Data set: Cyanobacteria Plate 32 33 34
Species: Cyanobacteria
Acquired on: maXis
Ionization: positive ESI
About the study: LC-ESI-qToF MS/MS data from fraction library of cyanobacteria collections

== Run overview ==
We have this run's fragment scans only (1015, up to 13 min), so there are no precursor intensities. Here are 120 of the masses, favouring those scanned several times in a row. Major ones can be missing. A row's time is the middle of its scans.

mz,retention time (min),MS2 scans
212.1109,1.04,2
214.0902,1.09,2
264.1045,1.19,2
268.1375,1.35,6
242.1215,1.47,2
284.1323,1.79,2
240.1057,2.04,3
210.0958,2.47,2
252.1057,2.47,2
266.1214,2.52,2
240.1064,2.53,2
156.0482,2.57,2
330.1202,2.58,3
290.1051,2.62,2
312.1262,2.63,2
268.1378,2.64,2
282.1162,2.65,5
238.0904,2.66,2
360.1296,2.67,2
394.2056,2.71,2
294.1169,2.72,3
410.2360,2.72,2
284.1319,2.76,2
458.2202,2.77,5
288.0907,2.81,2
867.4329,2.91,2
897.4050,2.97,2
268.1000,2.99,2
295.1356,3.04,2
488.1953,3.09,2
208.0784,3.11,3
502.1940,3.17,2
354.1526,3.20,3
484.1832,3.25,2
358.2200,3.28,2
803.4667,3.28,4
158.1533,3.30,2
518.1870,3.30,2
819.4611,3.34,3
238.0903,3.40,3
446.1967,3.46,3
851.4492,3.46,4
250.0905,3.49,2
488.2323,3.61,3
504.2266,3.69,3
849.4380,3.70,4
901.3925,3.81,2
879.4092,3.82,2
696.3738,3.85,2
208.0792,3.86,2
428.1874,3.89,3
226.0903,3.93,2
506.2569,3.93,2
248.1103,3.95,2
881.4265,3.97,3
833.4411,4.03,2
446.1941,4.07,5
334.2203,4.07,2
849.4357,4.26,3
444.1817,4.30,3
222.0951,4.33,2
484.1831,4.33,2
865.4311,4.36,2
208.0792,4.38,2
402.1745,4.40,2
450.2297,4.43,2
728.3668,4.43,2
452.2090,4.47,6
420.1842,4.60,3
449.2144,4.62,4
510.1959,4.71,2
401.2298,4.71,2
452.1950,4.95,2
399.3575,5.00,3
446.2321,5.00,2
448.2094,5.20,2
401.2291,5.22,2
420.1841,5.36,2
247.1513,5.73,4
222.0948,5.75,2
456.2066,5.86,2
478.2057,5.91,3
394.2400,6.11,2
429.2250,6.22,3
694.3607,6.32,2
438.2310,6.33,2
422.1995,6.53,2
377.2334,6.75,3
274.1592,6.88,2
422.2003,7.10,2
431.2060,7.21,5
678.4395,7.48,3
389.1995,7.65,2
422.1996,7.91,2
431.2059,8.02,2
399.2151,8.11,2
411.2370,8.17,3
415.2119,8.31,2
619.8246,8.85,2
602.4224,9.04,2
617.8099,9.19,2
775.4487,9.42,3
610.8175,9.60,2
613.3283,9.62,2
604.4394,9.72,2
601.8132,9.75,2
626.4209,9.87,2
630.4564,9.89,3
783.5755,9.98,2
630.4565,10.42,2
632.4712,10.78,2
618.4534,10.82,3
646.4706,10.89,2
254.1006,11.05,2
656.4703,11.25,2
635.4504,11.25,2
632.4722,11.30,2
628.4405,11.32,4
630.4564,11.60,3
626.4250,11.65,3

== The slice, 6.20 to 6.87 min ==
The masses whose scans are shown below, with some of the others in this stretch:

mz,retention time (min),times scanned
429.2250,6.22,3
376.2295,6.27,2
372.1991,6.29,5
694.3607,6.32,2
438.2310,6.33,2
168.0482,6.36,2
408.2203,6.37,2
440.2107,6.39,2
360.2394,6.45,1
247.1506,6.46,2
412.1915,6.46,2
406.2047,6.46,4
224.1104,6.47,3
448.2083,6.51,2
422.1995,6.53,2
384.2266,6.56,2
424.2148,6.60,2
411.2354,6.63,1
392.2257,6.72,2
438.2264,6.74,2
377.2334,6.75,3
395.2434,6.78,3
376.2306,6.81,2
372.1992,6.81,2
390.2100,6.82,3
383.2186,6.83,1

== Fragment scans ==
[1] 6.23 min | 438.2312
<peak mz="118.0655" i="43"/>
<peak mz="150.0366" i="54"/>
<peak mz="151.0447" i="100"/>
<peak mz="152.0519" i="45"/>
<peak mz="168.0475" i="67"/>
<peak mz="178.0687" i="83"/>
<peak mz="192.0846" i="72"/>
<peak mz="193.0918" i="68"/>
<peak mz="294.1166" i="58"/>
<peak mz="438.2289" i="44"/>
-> Tentative formulas, best first: C23H36NO5S+, score 0.56. The first would be C23H35NO5S as [M+H]+. Under C23H36NO5S+: assigned product ions: 294.1166 C15H20NO3S+, 192.0846 C11H14NS+, 150.0366 C8H8NS+, 118.0655 C8H8N+.

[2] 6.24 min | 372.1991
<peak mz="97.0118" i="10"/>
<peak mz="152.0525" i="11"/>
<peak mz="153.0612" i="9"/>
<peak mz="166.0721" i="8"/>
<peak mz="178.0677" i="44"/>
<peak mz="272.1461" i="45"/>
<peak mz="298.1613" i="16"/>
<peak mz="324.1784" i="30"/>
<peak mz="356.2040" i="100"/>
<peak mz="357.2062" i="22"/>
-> Tentative formulas, best first: C22H30NO2S+, score 0.30.

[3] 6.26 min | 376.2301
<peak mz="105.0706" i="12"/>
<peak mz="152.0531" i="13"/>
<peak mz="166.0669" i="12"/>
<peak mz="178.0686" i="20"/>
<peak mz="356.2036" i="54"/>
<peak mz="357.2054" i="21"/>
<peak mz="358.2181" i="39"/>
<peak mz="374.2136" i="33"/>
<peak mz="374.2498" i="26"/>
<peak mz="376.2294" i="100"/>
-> Tentative formulas, best first: C22H34NO2S+, score 0.32. Mass differences fit H2O to 358.2181. Fragments with one fitting formula: 105.0706 C8H9+.

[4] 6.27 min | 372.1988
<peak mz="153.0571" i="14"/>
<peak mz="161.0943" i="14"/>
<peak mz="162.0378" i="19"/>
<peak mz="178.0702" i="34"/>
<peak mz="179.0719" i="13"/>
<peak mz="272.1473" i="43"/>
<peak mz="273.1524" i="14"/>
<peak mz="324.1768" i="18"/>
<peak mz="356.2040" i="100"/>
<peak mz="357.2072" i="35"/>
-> Unknown.

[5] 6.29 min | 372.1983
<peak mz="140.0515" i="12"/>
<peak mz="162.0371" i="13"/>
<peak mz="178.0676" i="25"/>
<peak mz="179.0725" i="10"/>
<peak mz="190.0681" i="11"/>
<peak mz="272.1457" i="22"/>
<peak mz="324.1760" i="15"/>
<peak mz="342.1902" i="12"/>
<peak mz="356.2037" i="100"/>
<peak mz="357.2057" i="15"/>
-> Tentative formulas, best first: C22H30NO2S+, score 0.14.

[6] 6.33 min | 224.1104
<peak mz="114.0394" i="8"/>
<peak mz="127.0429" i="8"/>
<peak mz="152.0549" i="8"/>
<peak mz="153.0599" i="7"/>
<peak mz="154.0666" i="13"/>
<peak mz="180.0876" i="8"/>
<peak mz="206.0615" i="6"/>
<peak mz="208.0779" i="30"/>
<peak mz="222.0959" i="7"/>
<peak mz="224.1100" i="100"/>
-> Tentative composition C12H18NOS+.

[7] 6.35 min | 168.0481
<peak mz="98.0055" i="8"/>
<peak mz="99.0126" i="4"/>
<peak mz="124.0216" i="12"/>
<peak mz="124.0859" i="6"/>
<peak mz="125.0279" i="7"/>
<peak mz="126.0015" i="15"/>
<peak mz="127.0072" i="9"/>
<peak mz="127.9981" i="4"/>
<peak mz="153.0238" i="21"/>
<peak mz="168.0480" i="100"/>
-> Likely formula C8H9NOS ([M+H]+, ion C8H10NOS+). Estimated probability 0.75. Likely class: Azoles.
Peak formulas, by exact mass: m/z 153.0238 C7H7NOS+• | m/z 126.0015 C5H4NOS+ loss of C3H6 | m/z 124.0216 C6H6NS+ loss of C2H4O | m/z 98.0055 C4H4NS+ loss of C4H6O
Chance of each structure for C8H9NOS [M+H]+: 0.17 2-(2-methylcyclopropyl)-1,3-thiazole-5-carbaldehyde, CC1CC1c1ncc(C=O)s1 | 0.04 2-(2-methylcyclopropyl)-1,3-thiazole-4-carbaldehyde, CC1CC1c1nc(C=O)cs1 | 0.03 2-(cyclopropylmethyl)-1,3-thiazole-5-carbaldehyde, O=Cc1cnc(CC2CC2)s1 | 0.76 other

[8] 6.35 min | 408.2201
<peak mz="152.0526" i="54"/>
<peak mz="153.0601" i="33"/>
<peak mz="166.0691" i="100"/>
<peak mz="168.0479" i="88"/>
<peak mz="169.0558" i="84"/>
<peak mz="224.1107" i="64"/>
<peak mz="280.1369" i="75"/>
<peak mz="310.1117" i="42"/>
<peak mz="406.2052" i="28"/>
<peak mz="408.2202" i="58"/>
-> Tentative formulas, best first: C22H34NO4S+, score 0.80. The first would be C22H33NO4S as [M+H]+. Under C22H34NO4S+: assigned product ions: 310.1117 C15H20NO4S+, 280.1369 C15H22NO2S+.

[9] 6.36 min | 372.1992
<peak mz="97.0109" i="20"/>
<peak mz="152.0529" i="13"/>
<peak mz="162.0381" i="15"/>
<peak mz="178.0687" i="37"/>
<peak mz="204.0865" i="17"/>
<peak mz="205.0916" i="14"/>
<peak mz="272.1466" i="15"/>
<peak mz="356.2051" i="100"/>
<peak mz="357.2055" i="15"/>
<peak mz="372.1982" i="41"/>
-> Tentative formulas, best first: C22H30NO2S+, score 0.32.

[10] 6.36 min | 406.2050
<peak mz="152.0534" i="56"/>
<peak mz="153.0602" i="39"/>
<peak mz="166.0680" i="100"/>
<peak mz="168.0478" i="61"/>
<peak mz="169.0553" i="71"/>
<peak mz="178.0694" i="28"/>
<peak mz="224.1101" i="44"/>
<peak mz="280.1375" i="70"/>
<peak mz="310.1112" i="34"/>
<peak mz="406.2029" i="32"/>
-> Likely formula C22H31NO4S ([M+H]+, ion C22H32NO4S+). Estimated probability 0.74.
Peak formulas, by exact mass: m/z 406.2029 C22H32NO4S+ precursor | m/z 310.1112 C15H20NO4S+ loss of C7H12 | m/z 280.1375 C15H22NO2S+ loss of C7H10O2 | m/z 169.0553 C8H11NOS+•

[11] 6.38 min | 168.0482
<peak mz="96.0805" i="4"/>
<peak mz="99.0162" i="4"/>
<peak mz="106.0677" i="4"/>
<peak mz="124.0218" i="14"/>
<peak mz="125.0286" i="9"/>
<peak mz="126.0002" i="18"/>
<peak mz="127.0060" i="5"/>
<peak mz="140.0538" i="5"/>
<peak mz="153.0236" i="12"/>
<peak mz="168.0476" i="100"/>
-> Likely formula C8H9NOS ([M+H]+, ion C8H10NOS+). Estimated probability 0.75. Likely class: Azoles.
Peak formulas, by exact mass: m/z 153.0236 C7H7NOS+• | m/z 126.0002 C5H4NOS+ loss of C3H6 | m/z 125.0286 C6H7NS+• | m/z 124.0218 C6H6NS+ loss of C2H4O | m/z 96.0805 C6H10N+ loss of C2OS
Chance of each structure for C8H9NOS [M+H]+: 0.18 2-(2-methylcyclopropyl)-1,3-thiazole-5-carbaldehyde, CC1CC1c1ncc(C=O)s1 | 0.04 2-(2-methylcyclopropyl)-1,3-thiazole-4-carbaldehyde, CC1CC1c1nc(C=O)cs1 | 0.03 2-(cyclopropylmethyl)-1,3-thiazole-5-carbaldehyde, O=Cc1cnc(CC2CC2)s1 | 0.75 other

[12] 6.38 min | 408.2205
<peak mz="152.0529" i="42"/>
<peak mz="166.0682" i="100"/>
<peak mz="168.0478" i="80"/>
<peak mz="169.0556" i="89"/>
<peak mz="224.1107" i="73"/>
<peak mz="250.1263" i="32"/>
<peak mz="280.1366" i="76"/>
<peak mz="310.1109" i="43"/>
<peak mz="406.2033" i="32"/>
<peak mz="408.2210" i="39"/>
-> Tentative formulas, best first: C22H34NO4S+, score 0.84. The first would be C22H33NO4S as [M+H]+. Under C22H34NO4S+: peaks explained: 310.1109 C15H20NO4S+, 280.1366 C15H22NO2S+, 250.1263 C14H20NOS+.

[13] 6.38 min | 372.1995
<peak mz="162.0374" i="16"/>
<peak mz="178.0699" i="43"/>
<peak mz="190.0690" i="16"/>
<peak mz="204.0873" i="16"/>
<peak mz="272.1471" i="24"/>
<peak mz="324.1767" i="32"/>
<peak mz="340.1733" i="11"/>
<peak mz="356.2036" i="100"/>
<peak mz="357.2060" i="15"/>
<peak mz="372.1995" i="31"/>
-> Tentative composition C22H30NO2S+.

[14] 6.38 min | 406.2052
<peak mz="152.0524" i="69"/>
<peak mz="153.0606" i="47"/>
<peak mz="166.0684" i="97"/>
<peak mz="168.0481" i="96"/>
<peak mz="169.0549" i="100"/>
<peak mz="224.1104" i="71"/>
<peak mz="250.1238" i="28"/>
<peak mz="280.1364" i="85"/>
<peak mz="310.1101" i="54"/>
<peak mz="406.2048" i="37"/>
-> Likely formula C22H31NO4S ([M+H]+, ion C22H32NO4S+). Estimated probability 0.75.
Peak formulas, by exact mass: m/z 406.2048 C22H32NO4S+ precursor | m/z 310.1101 C15H20NO4S+ loss of C7H12 | m/z 280.1364 C15H22NO2S+ loss of C7H10O2 | m/z 169.0549 C8H11NOS+•

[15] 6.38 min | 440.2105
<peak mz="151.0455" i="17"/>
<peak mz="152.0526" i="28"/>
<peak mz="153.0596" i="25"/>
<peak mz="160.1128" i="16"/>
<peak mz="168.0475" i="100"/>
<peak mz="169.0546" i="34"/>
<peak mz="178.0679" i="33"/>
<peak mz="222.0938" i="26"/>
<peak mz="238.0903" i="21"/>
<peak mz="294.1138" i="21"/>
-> Tentative formulas, best first: C22H34NO6S+, score 0.40. Fragments with one fitting formula: 160.1128 C11H14N+.

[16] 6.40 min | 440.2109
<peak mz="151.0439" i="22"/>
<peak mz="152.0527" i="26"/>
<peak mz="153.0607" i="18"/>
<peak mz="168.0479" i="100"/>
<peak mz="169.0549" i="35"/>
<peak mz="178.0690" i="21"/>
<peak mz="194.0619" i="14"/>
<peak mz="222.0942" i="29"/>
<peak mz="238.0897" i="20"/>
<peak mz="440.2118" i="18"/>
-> Tentative formulas, best first: C22H34NO6S+, score 0.66. The first would be C22H33NO6S as [M+H]+. Under C22H34NO6S+: assigned product ions: 238.0897 C12H16NO2S+, 222.0942 C12H16NOS+.

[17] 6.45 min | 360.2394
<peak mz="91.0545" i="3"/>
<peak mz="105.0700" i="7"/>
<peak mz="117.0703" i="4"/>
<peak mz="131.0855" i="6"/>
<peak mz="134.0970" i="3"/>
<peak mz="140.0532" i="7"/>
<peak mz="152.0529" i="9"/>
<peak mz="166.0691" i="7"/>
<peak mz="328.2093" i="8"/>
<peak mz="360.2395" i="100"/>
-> Fragments with one fitting formula: 134.0970 C9H12N+, 131.0855 C10H11+, 117.0703 C9H9+, 105.0700 C8H9+, 91.0545 C7H7+. Commonly read as 91.0545 (benzyl or tropylium), though other structures fit.

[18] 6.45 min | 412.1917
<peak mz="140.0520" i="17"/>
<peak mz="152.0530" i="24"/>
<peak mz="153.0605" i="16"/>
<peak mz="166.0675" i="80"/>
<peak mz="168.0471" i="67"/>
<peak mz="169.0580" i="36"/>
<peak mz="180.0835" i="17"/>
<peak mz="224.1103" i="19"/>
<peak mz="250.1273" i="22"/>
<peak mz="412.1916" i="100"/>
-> Unassigned.

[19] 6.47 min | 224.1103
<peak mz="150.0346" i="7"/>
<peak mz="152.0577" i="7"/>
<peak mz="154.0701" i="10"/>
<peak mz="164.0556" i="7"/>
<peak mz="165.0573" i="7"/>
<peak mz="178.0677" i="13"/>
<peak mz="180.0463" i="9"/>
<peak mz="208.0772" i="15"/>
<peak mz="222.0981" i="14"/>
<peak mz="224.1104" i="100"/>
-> Tentative composition C12H18NOS+. A better scan would help confirm this.

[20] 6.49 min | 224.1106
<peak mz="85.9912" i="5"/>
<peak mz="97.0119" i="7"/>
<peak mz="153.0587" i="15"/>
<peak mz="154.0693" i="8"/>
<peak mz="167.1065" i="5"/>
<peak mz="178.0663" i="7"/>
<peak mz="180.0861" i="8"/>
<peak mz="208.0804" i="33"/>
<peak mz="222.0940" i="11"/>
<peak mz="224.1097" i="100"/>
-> Tentative composition C12H18NOS+. A better scan would help confirm this.

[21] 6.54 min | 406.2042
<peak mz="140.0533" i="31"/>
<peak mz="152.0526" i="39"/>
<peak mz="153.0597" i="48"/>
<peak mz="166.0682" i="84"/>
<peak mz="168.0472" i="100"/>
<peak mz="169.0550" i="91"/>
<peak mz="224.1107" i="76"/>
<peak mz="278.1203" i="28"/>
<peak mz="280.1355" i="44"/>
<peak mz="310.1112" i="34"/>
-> Likely formula C22H31NO4S ([M+H]+, ion C22H32NO4S+). Estimated probability 0.75.
Peak formulas, by exact mass: m/z 310.1112 C15H20NO4S+ loss of C7H12 | m/z 280.1355 C15H22NO2S+ loss of C7H10O2 | m/z 278.1203 C15H20NO2S+ loss of C7H12O2 | m/z 169.0550 C8H11NOS+•

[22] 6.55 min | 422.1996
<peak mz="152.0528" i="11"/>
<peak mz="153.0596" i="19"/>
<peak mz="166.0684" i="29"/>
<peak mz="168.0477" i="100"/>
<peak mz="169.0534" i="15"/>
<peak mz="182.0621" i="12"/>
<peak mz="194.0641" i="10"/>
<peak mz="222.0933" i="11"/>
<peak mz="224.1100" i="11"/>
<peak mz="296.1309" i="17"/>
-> Tentative formulas, best first: C22H32NO5S+, score 0.51. Under C22H32NO5S+: assigned product ions: 296.1309 C15H22NO3S+, 222.0933 C12H16NOS+, 194.0641 C10H12NOS+, 182.0621 C9H12NOS+.

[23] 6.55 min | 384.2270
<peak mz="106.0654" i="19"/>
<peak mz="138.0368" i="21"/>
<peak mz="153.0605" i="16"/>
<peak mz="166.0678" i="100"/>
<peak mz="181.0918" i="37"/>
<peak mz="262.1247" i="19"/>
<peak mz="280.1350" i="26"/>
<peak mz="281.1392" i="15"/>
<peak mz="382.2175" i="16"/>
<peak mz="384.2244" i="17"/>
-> Fragments with one fitting formula: 106.0654 C7H8N+.

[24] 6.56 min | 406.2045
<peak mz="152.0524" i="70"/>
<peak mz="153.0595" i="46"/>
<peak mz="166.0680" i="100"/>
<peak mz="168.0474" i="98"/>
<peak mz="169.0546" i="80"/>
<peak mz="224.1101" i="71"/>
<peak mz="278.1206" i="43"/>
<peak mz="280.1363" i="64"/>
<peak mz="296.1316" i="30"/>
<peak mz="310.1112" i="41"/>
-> Likely formula C22H31NO4S ([M+H]+, ion C22H32NO4S+). Estimated probability 0.74.
Peak formulas, by exact mass: m/z 310.1112 C15H20NO4S+ loss of C7H12 | m/z 296.1316 C15H22NO3S+ loss of C7H10O | m/z 280.1363 C15H22NO2S+ loss of C7H10O2 | m/z 278.1206 C15H20NO2S+ loss of C7H12O2 | m/z 169.0546 C8H11NOS+•

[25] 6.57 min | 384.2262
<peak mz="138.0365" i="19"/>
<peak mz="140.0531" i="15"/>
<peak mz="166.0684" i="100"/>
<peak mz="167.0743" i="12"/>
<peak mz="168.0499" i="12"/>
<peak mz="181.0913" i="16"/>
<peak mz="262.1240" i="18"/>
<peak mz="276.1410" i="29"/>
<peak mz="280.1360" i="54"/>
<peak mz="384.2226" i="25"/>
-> No annotation.

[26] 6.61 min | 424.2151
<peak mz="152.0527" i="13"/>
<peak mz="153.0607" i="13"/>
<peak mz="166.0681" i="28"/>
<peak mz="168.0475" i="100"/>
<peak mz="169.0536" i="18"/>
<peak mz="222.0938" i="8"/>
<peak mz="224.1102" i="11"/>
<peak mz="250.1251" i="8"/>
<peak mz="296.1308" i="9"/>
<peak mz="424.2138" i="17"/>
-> Tentative composition C22H34NO5S+. Another ion of the same compound would help confirm this. Estimated probability 0.66.
Peak formulas, by exact mass: m/z 424.2138 C22H34NO5S+ precursor | m/z 296.1308 C15H22NO3S+ loss of C7H12O2 | m/z 250.1251 C14H20NOS+ loss of C8H14O4 | m/z 222.0938 C12H16NOS+

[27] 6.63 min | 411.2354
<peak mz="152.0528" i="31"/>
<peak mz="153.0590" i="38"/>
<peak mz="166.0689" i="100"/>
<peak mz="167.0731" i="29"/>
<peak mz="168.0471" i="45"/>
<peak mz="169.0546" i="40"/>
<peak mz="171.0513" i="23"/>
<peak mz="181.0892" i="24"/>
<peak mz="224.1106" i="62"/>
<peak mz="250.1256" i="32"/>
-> No annotation.

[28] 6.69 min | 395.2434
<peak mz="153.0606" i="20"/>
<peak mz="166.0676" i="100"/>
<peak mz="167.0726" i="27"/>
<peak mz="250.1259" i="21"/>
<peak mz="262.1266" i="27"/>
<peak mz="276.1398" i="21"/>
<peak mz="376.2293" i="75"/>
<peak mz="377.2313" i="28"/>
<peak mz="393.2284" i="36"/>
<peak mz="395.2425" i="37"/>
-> Tentative composition C22H35O6+. Another ion of the same compound would help confirm this. Some main peaks are unassigned, so the spectrum may be mixed.

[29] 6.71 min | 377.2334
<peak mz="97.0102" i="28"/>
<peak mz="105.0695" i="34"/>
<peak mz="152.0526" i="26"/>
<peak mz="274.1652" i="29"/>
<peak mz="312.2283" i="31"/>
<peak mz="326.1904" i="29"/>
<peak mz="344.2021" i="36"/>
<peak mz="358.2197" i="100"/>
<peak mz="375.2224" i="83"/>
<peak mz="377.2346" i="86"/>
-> Tentative composition C22H33O5+.

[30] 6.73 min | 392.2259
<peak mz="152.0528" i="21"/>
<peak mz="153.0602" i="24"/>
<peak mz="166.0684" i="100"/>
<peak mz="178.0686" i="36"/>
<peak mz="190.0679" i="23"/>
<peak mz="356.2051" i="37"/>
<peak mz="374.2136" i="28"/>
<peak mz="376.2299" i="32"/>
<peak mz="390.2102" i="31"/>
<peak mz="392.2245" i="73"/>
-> Tentative composition C22H34NO3S+. Estimated probability 0.77.
Peak formulas, by exact mass: m/z 392.2245 C22H34NO3S+ precursor | m/z 374.2136 C22H32NO2S+ loss of H2O | m/z 356.2051 C22H30NOS+ loss of 2 H2O | m/z 190.0679 C11H12NS+

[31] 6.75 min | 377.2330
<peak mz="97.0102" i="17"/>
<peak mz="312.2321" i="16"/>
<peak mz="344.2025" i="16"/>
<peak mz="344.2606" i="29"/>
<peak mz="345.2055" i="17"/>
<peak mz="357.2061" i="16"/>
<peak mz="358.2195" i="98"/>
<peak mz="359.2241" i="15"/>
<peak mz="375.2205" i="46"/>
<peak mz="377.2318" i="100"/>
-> Tentative composition C22H33O5+.

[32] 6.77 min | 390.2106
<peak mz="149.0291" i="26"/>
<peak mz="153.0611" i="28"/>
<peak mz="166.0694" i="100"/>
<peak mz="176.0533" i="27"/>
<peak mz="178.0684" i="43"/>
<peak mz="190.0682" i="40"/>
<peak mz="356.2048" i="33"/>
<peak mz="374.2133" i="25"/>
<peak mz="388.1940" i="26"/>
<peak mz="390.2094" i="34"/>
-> Tentative formulas, best first: C22H32NO3S+, score 0.81. The first would be C22H31NO3S as [M+H]+. Under C22H32NO3S+: fragment formulas: 190.0682 C11H12NS+, 176.0533 C10H10NS+.

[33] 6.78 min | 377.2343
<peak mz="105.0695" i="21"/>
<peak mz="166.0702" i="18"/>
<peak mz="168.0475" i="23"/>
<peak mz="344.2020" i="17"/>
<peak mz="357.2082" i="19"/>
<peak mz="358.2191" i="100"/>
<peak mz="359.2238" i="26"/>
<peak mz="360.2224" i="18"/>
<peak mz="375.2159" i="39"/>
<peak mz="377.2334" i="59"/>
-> Tentative composition C22H33O5+. A better scan would help confirm this.

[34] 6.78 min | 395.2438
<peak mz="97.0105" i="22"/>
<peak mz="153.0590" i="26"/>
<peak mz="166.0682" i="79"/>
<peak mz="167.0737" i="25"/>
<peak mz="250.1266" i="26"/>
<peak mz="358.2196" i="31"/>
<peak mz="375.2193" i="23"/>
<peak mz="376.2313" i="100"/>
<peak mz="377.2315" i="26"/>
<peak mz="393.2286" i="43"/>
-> Tentative composition C22H35O6+. Another ion of the same compound would help confirm this. Some main peaks are unassigned, so the spectrum may be mixed.

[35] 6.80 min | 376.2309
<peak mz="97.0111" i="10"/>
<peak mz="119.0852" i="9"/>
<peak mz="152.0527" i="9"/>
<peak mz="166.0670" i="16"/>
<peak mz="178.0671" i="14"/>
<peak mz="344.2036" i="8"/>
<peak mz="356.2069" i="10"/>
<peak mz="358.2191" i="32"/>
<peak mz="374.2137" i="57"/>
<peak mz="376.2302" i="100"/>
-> Tentative composition C22H34NO2S+.

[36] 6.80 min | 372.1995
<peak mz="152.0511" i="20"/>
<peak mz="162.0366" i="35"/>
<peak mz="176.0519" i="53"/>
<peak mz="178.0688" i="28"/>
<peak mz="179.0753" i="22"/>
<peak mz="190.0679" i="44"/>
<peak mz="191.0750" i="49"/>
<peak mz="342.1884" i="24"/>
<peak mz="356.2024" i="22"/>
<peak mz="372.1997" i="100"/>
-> Tentative composition C22H30NO2S+. Estimated probability 0.57.
Peak formulas, by exact mass: m/z 372.1997 C22H30NO2S+ precursor | m/z 342.1884 C21H28NOS+ loss of CH2O | m/z 191.0750 C11H13NS+• | m/z 190.0679 C11H12NS+ loss of C11H18O2 | m/z 179.0753 C10H13NS+• | m/z 176.0519 C10H10NS+ loss of C12H20O2 | m/z 162.0366 C9H8NS+

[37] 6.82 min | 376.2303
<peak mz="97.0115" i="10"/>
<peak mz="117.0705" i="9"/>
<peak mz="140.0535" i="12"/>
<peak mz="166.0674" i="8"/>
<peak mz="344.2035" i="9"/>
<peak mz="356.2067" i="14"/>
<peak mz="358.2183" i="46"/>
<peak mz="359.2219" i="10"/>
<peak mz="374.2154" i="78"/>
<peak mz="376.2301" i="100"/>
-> Tentative formulas, best first: C22H34NO2S+, score 0.43. Mass differences fit H2O to 358.2183, CH4O to 344.2035. Fragments with one fitting formula: 117.0705 C9H9+.

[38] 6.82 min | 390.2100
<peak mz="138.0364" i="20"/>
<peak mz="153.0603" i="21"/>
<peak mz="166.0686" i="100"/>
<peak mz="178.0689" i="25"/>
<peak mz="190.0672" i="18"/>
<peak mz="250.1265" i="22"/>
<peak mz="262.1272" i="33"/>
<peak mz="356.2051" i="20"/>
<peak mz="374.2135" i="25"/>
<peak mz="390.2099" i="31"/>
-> Tentative composition C22H32NO3S+. The call may need more than this one scan. Estimated probability 0.59.
Peak formulas, by exact mass: m/z 390.2099 C22H32NO3S+ precursor | m/z 262.1272 C15H20NOS+ loss of C7H12O2 | m/z 250.1265 C14H20NOS+ loss of C8H12O2 | m/z 190.0672 C11H12NS+

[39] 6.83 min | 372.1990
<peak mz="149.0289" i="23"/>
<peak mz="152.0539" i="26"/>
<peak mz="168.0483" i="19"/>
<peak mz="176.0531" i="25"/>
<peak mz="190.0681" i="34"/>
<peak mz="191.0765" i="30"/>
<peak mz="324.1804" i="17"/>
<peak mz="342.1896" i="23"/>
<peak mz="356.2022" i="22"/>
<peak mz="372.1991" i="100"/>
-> Mass differences fit CH2O to 342.1896.

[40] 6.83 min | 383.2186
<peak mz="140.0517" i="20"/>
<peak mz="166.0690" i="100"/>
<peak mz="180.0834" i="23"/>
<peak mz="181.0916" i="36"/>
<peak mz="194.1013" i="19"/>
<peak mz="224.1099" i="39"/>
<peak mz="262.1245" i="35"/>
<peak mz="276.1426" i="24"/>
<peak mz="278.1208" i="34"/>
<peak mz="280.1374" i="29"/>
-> Tentative composition C22H32NaO4+. A better scan would help confirm this. Some main peaks are unassigned, so the spectrum may be mixed.

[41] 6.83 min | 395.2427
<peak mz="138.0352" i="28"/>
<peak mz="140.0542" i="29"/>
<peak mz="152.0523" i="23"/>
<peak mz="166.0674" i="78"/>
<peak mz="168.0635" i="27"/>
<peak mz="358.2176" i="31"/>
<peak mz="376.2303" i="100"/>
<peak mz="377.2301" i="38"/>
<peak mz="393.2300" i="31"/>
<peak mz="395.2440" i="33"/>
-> Tentative composition C22H35O6+. Another ion of the same compound would help confirm this. Some main peaks are unassigned, so the spectrum may be mixed.

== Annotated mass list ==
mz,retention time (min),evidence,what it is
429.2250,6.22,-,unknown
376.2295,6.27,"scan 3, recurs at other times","unknown (perhaps background, or a peak's tail)"
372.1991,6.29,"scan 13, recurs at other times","tentatively C22H30NO2S+ (perhaps background, or a peak's tail)"
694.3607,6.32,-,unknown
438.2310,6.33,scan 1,unknown
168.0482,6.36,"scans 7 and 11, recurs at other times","probably C8H9NOS [M+H]+ (perhaps background, or a peak's tail)"
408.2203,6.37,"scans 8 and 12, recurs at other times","unknown (perhaps background, or a peak's tail)"
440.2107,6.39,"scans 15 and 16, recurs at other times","unknown (perhaps background, or a peak's tail)"
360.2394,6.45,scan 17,unknown
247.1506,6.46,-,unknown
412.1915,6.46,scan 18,unknown
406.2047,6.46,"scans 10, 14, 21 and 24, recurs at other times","probably C22H31NO4S [M+H]+ (perhaps background, or a peak's tail)"
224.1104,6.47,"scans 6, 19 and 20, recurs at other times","tentatively C12H18NOS+ (perhaps background, or a peak's tail)"
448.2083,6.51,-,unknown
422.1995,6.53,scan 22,unknown
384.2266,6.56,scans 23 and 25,unknown
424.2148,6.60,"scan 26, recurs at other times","tentatively C22H34NO5S+ (perhaps background, or a peak's tail)"
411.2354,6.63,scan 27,unknown
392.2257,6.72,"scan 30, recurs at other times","tentatively C22H34NO3S+ (perhaps background, or a peak's tail)"
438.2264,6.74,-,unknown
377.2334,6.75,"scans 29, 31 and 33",tentatively C22H33O5+
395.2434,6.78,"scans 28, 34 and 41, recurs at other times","tentatively C22H35O6+ (the spectrum may be mixed) (perhaps background, or a peak's tail)"
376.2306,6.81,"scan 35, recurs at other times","tentatively C22H34NO2S+ (perhaps background, or a peak's tail)"
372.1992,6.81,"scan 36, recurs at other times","tentatively C22H30NO2S+ (perhaps background, or a peak's tail)"
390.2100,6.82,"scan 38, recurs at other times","tentatively C22H32NO3S+ (perhaps background, or a peak's tail)"
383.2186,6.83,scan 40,tentatively C22H32NaO4+ (the spectrum may be mixed)